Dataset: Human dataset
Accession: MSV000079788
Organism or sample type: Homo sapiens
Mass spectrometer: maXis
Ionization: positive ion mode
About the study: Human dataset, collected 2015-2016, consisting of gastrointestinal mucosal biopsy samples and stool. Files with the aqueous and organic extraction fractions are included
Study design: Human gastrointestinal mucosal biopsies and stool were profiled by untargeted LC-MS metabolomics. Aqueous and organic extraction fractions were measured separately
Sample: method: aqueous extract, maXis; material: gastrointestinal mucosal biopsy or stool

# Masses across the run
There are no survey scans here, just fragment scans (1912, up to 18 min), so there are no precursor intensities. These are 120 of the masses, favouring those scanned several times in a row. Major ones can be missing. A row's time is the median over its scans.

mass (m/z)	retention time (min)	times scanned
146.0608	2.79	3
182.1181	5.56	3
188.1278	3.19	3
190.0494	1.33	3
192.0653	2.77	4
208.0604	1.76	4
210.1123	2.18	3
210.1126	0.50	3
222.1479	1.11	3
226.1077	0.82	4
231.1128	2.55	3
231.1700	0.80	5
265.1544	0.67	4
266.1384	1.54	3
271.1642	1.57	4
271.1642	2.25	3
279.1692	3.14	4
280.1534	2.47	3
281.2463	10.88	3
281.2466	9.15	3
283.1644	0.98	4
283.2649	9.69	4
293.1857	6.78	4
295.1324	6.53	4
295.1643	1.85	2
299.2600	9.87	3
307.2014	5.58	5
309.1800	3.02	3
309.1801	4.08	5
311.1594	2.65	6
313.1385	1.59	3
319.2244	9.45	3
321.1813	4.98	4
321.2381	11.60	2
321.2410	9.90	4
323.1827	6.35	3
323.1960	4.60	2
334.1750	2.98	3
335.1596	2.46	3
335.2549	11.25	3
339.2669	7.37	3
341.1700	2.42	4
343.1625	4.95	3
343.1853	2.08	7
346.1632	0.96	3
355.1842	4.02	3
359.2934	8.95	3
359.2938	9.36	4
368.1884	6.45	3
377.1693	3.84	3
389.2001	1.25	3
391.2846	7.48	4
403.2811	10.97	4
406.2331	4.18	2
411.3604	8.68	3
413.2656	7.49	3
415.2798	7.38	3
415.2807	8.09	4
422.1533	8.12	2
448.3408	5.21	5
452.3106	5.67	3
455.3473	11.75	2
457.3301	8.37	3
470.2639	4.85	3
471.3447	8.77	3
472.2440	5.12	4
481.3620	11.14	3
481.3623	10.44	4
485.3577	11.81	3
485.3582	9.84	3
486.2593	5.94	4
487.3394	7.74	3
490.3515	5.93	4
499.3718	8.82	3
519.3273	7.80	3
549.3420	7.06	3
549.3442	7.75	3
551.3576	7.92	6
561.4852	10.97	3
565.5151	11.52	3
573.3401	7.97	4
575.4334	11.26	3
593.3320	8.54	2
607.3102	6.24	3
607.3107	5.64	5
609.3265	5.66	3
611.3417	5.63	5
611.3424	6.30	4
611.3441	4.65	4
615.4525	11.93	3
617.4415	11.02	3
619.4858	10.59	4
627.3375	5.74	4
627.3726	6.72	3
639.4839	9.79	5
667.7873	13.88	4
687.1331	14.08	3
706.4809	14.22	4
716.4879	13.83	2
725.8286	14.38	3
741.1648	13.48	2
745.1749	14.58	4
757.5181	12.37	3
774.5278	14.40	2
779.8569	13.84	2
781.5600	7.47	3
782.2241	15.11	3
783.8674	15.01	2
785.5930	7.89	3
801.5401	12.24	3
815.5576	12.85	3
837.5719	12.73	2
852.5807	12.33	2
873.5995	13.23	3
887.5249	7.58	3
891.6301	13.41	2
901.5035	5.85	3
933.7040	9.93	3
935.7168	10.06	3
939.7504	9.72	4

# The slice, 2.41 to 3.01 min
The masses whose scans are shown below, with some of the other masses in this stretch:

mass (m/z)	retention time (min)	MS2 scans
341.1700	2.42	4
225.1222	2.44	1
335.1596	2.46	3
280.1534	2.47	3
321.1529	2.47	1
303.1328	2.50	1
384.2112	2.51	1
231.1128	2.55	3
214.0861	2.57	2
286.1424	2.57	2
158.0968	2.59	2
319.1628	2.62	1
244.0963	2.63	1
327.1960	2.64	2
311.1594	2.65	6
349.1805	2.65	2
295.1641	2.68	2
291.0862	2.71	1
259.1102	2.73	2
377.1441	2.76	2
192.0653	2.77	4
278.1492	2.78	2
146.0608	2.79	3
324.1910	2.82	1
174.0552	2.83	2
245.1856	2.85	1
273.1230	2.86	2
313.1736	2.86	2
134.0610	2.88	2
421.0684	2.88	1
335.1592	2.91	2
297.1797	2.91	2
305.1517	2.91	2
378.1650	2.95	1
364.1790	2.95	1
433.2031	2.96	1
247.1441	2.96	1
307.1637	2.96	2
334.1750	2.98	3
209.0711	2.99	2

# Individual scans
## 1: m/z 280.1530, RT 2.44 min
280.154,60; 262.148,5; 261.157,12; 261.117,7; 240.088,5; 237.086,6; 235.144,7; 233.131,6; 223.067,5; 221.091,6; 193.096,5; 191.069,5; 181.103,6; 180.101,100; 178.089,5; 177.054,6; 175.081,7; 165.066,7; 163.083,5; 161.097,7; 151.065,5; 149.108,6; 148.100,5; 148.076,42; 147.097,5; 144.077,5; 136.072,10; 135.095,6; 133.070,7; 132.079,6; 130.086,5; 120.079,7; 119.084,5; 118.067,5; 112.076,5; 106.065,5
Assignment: The ion is C15H22NO4+. Estimated probability 0.94.
Annotated peaks:
280.154 = C15H22NO4+ (precursor)
191.069 = C11H11O3+ (loss of C4H11NO)
180.101 = C10H14NO2+ (loss of C5H8O2)
177.054 = C10H9O3+ (loss of C5H13NO)
148.076 = C9H10NO+ (loss of C6H12O3)
130.086 = C6H12NO2+ (loss of C9H10O2)
112.076 = C6H10NO+ (loss of C9H12O3)
106.065 = C7H8N+ (loss of C8H14O4)

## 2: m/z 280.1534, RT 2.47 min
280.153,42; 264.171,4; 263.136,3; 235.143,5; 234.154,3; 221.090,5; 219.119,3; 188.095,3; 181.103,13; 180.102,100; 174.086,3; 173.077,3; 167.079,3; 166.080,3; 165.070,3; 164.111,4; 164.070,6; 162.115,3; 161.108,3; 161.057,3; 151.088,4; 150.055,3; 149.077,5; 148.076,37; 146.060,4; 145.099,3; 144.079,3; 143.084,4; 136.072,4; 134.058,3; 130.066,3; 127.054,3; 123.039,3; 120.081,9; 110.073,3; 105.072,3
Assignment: The ion is C15H22NO4+. Estimated probability 0.98.
Annotated peaks:
280.153 = C15H22NO4+ (precursor)
180.102 = C10H14NO2+ (loss of C5H8O2)
164.070 = C9H10NO2+ (loss of C6H12O2)
148.076 = C9H10NO+ (loss of C6H12O3)
146.060 = C9H8NO+ (loss of C6H14O3)
120.081 = C8H10N+ (loss of C7H12O4)

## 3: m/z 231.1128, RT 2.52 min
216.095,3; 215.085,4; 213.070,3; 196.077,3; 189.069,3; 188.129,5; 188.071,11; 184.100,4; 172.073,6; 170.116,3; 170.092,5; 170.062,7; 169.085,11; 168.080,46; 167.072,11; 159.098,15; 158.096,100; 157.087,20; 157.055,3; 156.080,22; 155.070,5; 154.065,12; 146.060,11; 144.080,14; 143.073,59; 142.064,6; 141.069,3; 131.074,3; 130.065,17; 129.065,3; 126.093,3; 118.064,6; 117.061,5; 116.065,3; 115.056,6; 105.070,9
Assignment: Formula C13H14N2O2, ion [M+H]+. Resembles Tetrahydroharman-3-carboxylic acid (CC1NC(C(=O)O)Cc2c1[nH]c1ccccc21) but not peak for peak; possibly an isomer.
Annotated peaks:
168.080 = C12H10N+ (loss of CH5NO2)
167.072 = C12H9N+•
158.096 = C11H12N+ (loss of C2H3NO2)
156.080 = C11H10N+ (loss of C2H5NO2)
154.065 = C11H8N+ (loss of C2H7NO2)
146.060 = C9H8NO+ (loss of C4H7NO)
143.073 = C10H9N+•
142.064 = C10H8N+ (loss of C3H7NO2)
130.065 = C9H8N+ (loss of C4H7NO2)
129.065 = C5H9N2O2+ (loss of C8H6)

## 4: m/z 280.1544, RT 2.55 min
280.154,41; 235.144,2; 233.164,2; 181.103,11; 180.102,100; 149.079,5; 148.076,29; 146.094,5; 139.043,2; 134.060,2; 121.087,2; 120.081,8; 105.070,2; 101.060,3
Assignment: The ion is C15H22NO4+. Estimated probability 0.99.
Annotated peaks:
280.154 = C15H22NO4+ (precursor)
180.102 = C10H14NO2+ (loss of C5H8O2)
148.076 = C9H10NO+ (loss of C6H12O3)
120.081 = C8H10N+ (loss of C7H12O4)

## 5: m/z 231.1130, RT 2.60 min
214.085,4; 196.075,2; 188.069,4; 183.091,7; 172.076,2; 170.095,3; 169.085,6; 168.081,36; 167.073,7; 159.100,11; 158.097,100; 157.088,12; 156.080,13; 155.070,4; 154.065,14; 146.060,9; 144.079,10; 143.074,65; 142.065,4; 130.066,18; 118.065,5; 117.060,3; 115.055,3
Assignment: C13H14N2O2, seen as [M+H]+. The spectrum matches Tetrahydroharman-3-carboxylic acid, CC1NC(C(=O)O)Cc2c1[nH]c1ccccc21 (MSI level 2). Isomers are not excluded.
Annotated peaks:
214.085 = C13H12NO2+ (loss of NH3)
196.075 = C13H10NO+ (loss of H2O + NH3)
168.081 = C12H10N+ (loss of CH5NO2)
158.097 = C11H12N+ (loss of C2H3NO2)
157.088 = C11H11N+•
156.080 = C11H10N+ (loss of C2H5NO2)
154.065 = C11H8N+ (loss of C2H7NO2)
146.060 = C9H8NO+ (loss of C4H7NO)
143.074 = C10H9N+•
142.065 = C10H8N+ (loss of C3H7NO2)
130.066 = C9H8N+ indolylmethyl (quinolinium)
118.065 = C8H8N+ (loss of C5H7NO2)

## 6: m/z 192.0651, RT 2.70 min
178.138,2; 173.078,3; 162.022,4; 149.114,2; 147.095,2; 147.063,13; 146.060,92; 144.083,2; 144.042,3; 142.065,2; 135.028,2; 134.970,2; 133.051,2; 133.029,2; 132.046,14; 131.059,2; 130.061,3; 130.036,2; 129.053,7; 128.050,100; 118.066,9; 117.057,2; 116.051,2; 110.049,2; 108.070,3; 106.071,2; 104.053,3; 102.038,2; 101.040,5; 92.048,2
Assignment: The ion is C10H10NO3+. Another ion of the same compound would help confirm this. Estimated probability 0.97.
Annotated peaks:
146.060 = C9H8NO+ (loss of CH2O2)
128.050 = C9H6N+ (loss of CH2O2 + H2O)

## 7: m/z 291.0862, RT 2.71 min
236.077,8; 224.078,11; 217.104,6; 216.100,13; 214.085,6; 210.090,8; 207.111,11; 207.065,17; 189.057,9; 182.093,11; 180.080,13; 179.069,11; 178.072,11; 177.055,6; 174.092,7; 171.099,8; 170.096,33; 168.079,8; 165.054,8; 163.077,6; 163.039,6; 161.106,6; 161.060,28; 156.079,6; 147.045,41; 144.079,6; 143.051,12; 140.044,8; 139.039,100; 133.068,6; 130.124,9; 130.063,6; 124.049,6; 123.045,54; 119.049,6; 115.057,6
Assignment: Tentatively epicatechin, Oc1cc(O)c2c(c1)OC(c1ccc(O)c(O)c1)C(O)C2 (C15H14O6, [M+H]+). Estimated probability 0.58.
Annotated peaks:
207.065 = C11H11O4+ (loss of C4H4O2)
179.069 = C10H11O3+ (loss of C5H4O3)
177.055 = C10H9O3+ (loss of C5H6O3)
165.054 = C9H9O3+ (loss of C6H6O3)
163.039 = C9H7O3+ (loss of C6H8O3)
161.060 = C10H9O2+ (loss of C5H6O4)
147.045 = C9H7O2+ (loss of C6H8O4)
139.039 = C7H7O3+ (loss of C8H8O3)
123.045 = C7H7O2+ (loss of C8H8O4)
119.049 = C8H7O+ (loss of C7H8O5)
Candidates for C15H14O6 [M+H]+, with the chance of each:
epicatechin, Oc1cc(O)c2c(c1)OC(c1ccc(O)c(O)c1)C(O)C2: 0.58
3`,4,4`,5,7-Pentahydroxyflavan, Oc1cc(O)c2c(c1)OC(c1ccc(O)c(O)c1)CC2O: 0.07
none of these: 0.35

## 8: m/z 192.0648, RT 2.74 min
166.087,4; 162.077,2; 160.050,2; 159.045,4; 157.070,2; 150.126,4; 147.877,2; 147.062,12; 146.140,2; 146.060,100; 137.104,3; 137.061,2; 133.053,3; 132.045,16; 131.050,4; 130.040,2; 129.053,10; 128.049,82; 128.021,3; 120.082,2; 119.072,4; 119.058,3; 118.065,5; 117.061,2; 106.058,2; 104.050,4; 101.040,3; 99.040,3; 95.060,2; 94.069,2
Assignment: Likely (2-oxo-2,3-dihydro-1H-indol-3-yl)acetic acid, O=C(O)CC1C(O)=Nc2ccccc21 (C10H9NO3, [M+H]+). Estimated probability 0.86.
Annotated peaks:
146.060 = C9H8NO+ (loss of CH2O2)
128.049 = C9H6N+ (loss of CH2O2 + H2O)
118.065 = C8H8N+ (loss of C2H2O3)
Candidates for C10H9NO3 [M+H]+, with the chance of each:
(2-oxo-2,3-dihydro-1H-indol-3-yl)acetic acid, O=C(O)CC1C(O)=Nc2ccccc21: 0.86
none of these: 0.14

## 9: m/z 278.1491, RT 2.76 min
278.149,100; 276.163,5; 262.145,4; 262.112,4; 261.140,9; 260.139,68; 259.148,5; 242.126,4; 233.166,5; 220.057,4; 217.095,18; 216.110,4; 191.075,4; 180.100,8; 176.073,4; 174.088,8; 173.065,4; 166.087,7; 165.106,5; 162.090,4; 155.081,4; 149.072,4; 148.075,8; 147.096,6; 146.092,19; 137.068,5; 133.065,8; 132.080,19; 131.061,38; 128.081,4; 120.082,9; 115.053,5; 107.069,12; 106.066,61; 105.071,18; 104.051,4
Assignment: Ion formula probably C14H20N3O3+. Estimated probability 0.77.
Annotated peaks:
278.149 = C14H20N3O3+ (precursor)
260.139 = C14H18N3O2+ (loss of H2O)
174.088 = C6H12N3O3+ (loss of C8H8)
166.087 = C9H12NO2+ (loss of C5H8N2O)
155.081 = C7H11N2O2+ (loss of C7H9NO)
149.072 = C8H9N2O+ (loss of C6H11NO2)
148.075 = C9H10NO+ (loss of C5H10N2O2)
146.092 = C5H12N3O2+ (loss of C9H8O)
132.080 = C9H10N+ (loss of C5H10N2O3)
131.061 = C8H7N2+ (loss of C6H13NO3)
128.081 = C5H10N3O+ (loss of C9H10O2)
115.053 = C9H7+ (loss of C5H13N3O3)
106.066 = C7H8N+ (loss of C7H12N2O3)

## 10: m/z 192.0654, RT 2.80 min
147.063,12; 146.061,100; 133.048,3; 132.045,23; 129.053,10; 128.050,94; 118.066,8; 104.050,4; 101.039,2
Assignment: [M+H]+ of (2-oxo-2,3-dihydro-1H-indol-3-yl)acetic acid (C10H9NO3); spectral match. O=C(O)CC1C(O)=Nc2ccccc21.
Annotated peaks:
146.061 = C9H8NO+ (loss of CH2O2)
132.045 = C8H6NO+ (*C1C(O)=Nc2ccccc21)
128.050 = C9H6N+ (loss of CH2O2 + H2O)
118.066 = C8H8N+ (loss of C2H2O3)
104.050 = C7H6N+ (loss of C3H4O3)
101.039 = C8H5+ (loss of C2H5NO3)

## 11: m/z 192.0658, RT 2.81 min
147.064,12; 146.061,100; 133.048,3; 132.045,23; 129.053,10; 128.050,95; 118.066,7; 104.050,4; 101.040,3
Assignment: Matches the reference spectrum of (2-oxo-2,3-dihydro-1H-indol-3-yl)acetic acid. Formula C10H9NO3, ion [M+H]+, structure C(C(=O)O)C1C(O)=Nc2ccccc21. Stereochemistry is not determined.
Annotated peaks:
146.061 = C9H8NO+ (loss of CH2O2)
132.045 = C8H6NO+ (*C1C(O)=Nc2ccccc21)
128.050 = C9H6N+ (loss of CH2O2 + H2O)
118.066 = C8H8N+ (loss of C2H2O3)
104.050 = C7H6N+ (loss of C3H4O3)

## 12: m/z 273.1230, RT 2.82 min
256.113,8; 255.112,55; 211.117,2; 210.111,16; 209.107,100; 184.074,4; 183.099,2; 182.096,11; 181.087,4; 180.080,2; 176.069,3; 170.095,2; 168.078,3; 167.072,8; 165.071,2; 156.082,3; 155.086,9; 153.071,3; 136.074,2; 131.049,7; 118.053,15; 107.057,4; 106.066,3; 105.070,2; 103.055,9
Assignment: C15H17N2O3+; most likely C15H16N2O3 as [M+H]+. No structure assigned. Estimated probability 0.98.
Annotated peaks:
255.112 = C15H15N2O2+ (loss of H2O)
209.107 = C14H13N2+ (loss of CH2O2 + H2O)
182.096 = C13H12N+ (loss of C2H5NO3)
155.086 = C12H11+ (loss of C3H6N2O3)
131.049 = C9H7O+ (loss of C6H10N2O2)
118.053 = C7H6N2+•
103.055 = C8H7+ (loss of C7H10N2O3)

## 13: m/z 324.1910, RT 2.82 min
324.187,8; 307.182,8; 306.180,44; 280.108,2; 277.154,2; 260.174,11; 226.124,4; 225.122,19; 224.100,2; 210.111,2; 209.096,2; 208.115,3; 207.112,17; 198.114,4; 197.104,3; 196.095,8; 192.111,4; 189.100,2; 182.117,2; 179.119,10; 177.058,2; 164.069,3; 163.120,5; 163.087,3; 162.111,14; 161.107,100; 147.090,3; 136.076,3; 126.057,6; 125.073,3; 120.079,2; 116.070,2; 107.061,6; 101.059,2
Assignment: Ion formula probably C16H26N3O4+. Estimated probability 0.68.
Annotated peaks:
306.180 = C16H24N3O3+ (loss of H2O)
260.174 = C15H22N3O+ (loss of CH2O2 + H2O)
225.122 = C11H17N2O3+ (loss of C5H9NO)
207.112 = C11H15N2O2+ (loss of C5H11NO2)
179.119 = C10H15N2O+ (loss of C6H11NO3)
161.107 = C10H13N2+ (loss of C6H13NO4)
107.061 = C6H7N2+

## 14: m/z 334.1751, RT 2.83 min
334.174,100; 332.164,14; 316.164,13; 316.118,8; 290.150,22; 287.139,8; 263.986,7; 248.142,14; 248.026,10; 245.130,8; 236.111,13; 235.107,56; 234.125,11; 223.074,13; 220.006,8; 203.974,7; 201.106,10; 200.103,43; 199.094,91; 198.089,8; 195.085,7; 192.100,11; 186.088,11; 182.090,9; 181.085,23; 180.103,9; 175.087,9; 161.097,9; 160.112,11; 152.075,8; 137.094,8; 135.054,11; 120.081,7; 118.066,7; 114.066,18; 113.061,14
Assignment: Best formula C17H23N3O4 as [M+H]+; not identified further.
Annotated peaks:
334.174 = C17H24N3O4+ (precursor)
316.164 = C17H22N3O3+ (loss of H2O)
290.150 = C15H20N3O3+ (loss of C2H4O)
287.139 = C16H19N2O3+ (loss of CH5NO)
248.142 = C15H20O3+•
245.130 = C14H17N2O2+ (loss of C3H7NO2)
235.107 = C12H15N2O3+ (loss of C5H9NO)
200.103 = C8H14N3O3+ (loss of C9H10O)
199.094 = C8H13N3O3+•
186.088 = C7H12N3O3+ (loss of C10H12O)
181.085 = C10H13O3+ (loss of C7H11N3O)
175.087 = C10H11N2O+ (loss of C7H13NO3)
161.097 = C11H13O+ (loss of C6H11N3O3)
160.112 = C11H14N+ (loss of C6H10N2O4)
135.054 = C7H7N2O+ (loss of C10H17NO3)
120.081 = C8H10N+
118.066 = C8H8N+
114.066 = C4H8N3O+

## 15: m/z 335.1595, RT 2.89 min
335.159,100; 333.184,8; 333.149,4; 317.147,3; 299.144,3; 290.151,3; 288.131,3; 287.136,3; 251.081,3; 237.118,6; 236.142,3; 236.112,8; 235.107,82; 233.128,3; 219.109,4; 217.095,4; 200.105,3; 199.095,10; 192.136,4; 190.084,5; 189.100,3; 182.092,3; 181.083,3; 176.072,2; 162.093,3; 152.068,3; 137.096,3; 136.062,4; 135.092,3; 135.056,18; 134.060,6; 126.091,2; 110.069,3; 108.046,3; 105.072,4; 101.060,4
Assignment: C17H23N2O5+; most likely C17H22N2O5 as [M+H]+. No structure assigned. Estimated probability 0.83.
Annotated peaks:
335.159 = C17H23N2O5+ (precursor)
235.107 = C12H15N2O3+ (loss of C5H8O2)
135.056 = C7H7N2O+
134.060 = C8H8NO+
101.060 = C5H9O2+

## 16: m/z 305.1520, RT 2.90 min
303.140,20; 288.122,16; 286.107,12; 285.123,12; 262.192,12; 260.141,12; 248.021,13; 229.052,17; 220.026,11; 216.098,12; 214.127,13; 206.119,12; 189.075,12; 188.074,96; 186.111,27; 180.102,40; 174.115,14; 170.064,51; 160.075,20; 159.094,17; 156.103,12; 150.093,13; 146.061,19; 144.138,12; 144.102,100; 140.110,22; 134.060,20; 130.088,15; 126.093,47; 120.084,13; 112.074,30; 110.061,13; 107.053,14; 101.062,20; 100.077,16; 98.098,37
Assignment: Ion formula probably C13H25N2O4S+.

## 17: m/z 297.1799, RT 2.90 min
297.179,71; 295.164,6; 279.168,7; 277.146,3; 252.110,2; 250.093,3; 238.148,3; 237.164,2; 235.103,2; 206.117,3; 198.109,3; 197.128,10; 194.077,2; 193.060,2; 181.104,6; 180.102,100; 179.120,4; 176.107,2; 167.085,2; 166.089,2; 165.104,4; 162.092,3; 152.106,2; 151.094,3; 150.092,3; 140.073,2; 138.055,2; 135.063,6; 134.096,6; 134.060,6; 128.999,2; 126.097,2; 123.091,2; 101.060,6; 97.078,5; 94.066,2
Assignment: C15H25N2O4+; most likely C15H24N2O4 as [M+H]+. No structure assigned. Estimated probability 0.85.
Annotated peaks:
297.179 = C15H25N2O4+ (precursor)
197.128 = C10H17N2O2+ (loss of C5H8O2)
180.102 = C10H14NO2+ (loss of C5H11NO2)
134.096 = C9H12N+ (loss of C6H13NO4)
134.060 = C8H8NO+ (loss of C7H17NO3)
101.060 = C5H9O2+ (loss of C10H16N2O2)

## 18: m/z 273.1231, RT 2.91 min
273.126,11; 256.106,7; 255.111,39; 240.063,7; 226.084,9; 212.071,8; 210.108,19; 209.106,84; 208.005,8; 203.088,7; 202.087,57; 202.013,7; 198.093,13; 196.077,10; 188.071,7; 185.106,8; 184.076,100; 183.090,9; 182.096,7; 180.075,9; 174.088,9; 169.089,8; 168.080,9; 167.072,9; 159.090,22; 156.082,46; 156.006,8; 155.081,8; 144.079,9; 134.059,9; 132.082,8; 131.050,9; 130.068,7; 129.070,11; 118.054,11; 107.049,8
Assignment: Precursor ion composition C15H17N2O3+; no structure assigned.
Annotated peaks:
273.126 = C15H17N2O3+ (precursor)
255.111 = C15H15N2O2+ (loss of H2O)
212.071 = C13H10NO2+ (loss of C2H7NO)
209.106 = C14H13N2+ (loss of CH2O2 + H2O)
202.087 = C12H12NO2+ (loss of C3H5NO)
196.077 = C13H10NO+ (loss of C2H7NO2)
188.071 = C11H10NO2+ (loss of C4H7NO)
184.076 = C12H10NO+ (loss of C3H7NO2)
182.096 = C13H12N+ (loss of C2H5NO3)
168.080 = C12H10N+ (loss of C3H7NO3)
156.082 = C11H10N+ (loss of C4H7NO3)
155.081 = C7H11N2O2+ (loss of C8H6O)
132.082 = C9H10N+ (loss of C6H7NO3)
131.050 = C9H7O+ (loss of C6H10N2O2)
129.070 = C10H9+ (loss of C5H8N2O3)
118.054 = C7H6N2+•
107.049 = C7H7O+ (loss of C8H10N2O2)

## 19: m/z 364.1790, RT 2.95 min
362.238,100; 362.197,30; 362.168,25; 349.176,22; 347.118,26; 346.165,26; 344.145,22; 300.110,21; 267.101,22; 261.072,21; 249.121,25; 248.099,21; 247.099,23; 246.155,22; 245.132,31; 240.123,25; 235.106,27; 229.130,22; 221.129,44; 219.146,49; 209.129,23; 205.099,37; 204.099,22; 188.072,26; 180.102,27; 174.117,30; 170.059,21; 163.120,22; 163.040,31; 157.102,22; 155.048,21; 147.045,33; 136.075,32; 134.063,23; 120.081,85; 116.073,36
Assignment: Fragments with one fitting formula: 157.102 C12H13+, 120.081 C8H10N+. Formula: undetermined. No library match.

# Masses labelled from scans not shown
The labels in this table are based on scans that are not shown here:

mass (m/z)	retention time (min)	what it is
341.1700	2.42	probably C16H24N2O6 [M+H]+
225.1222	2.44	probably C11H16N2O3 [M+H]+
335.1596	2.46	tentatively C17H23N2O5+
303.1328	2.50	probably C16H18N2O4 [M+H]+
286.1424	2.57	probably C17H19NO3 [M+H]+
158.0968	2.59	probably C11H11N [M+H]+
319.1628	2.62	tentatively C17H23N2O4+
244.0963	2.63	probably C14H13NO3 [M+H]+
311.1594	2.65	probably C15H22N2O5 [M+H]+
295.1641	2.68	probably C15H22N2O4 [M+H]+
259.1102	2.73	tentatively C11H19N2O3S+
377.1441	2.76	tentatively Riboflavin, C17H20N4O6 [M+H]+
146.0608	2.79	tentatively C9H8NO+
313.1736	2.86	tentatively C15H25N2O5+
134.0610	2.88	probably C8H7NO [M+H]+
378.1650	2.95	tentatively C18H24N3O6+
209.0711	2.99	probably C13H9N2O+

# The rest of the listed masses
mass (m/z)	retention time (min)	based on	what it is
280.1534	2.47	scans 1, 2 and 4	C15H22NO4+
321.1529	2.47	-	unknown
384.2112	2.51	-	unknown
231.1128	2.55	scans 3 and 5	putatively Tetrahydroharman-3-carboxylic acid, C13H14N2O2 [M+H]+
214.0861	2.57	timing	probably [M+H-NH3]+ of the molecule that gives 231.1128 (putatively Tetrahydroharman-3-carboxylic acid)
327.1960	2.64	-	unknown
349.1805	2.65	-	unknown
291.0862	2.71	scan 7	tentatively epicatechin, C15H14O6 [M+H]+
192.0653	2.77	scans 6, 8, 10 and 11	likely (2-oxo-2,3-dihydro-1H-indol-3-yl)acetic acid, C10H9NO3 [M+H]+
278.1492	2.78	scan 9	tentatively C14H20N3O3+
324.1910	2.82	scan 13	tentatively C16H26N3O4+
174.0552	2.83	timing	probably [M+H-H2O]+ of the molecule that gives 192.0653 (likely (2-oxo-2,3-dihydro-1H-indol-3-yl)acetic acid)
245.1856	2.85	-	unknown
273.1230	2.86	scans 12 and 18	probably C15H16N2O3 [M+H]+
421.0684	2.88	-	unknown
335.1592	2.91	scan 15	probably C17H22N2O5 [M+H]+
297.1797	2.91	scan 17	probably C15H24N2O4 [M+H]+
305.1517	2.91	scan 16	tentatively C13H25N2O4S+
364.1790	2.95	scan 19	unknown
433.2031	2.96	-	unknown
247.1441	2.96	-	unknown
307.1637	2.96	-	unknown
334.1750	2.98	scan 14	probably C17H23N3O4 [M+H]+

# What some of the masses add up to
- At 2.55 min, 2 masses probably come from one molecule, putatively Tetrahydroharman-3-carboxylic acid (C13H14N2O2): 231.1128 [M+H]+ and 214.0861 [M+H-NH3]+.
- At 2.77 min, 2 masses probably come from one molecule, likely (2-oxo-2,3-dihydro-1H-indol-3-yl)acetic acid (C10H9NO3): 192.0653 [M+H]+ and 174.0552 [M+H-H2O]+.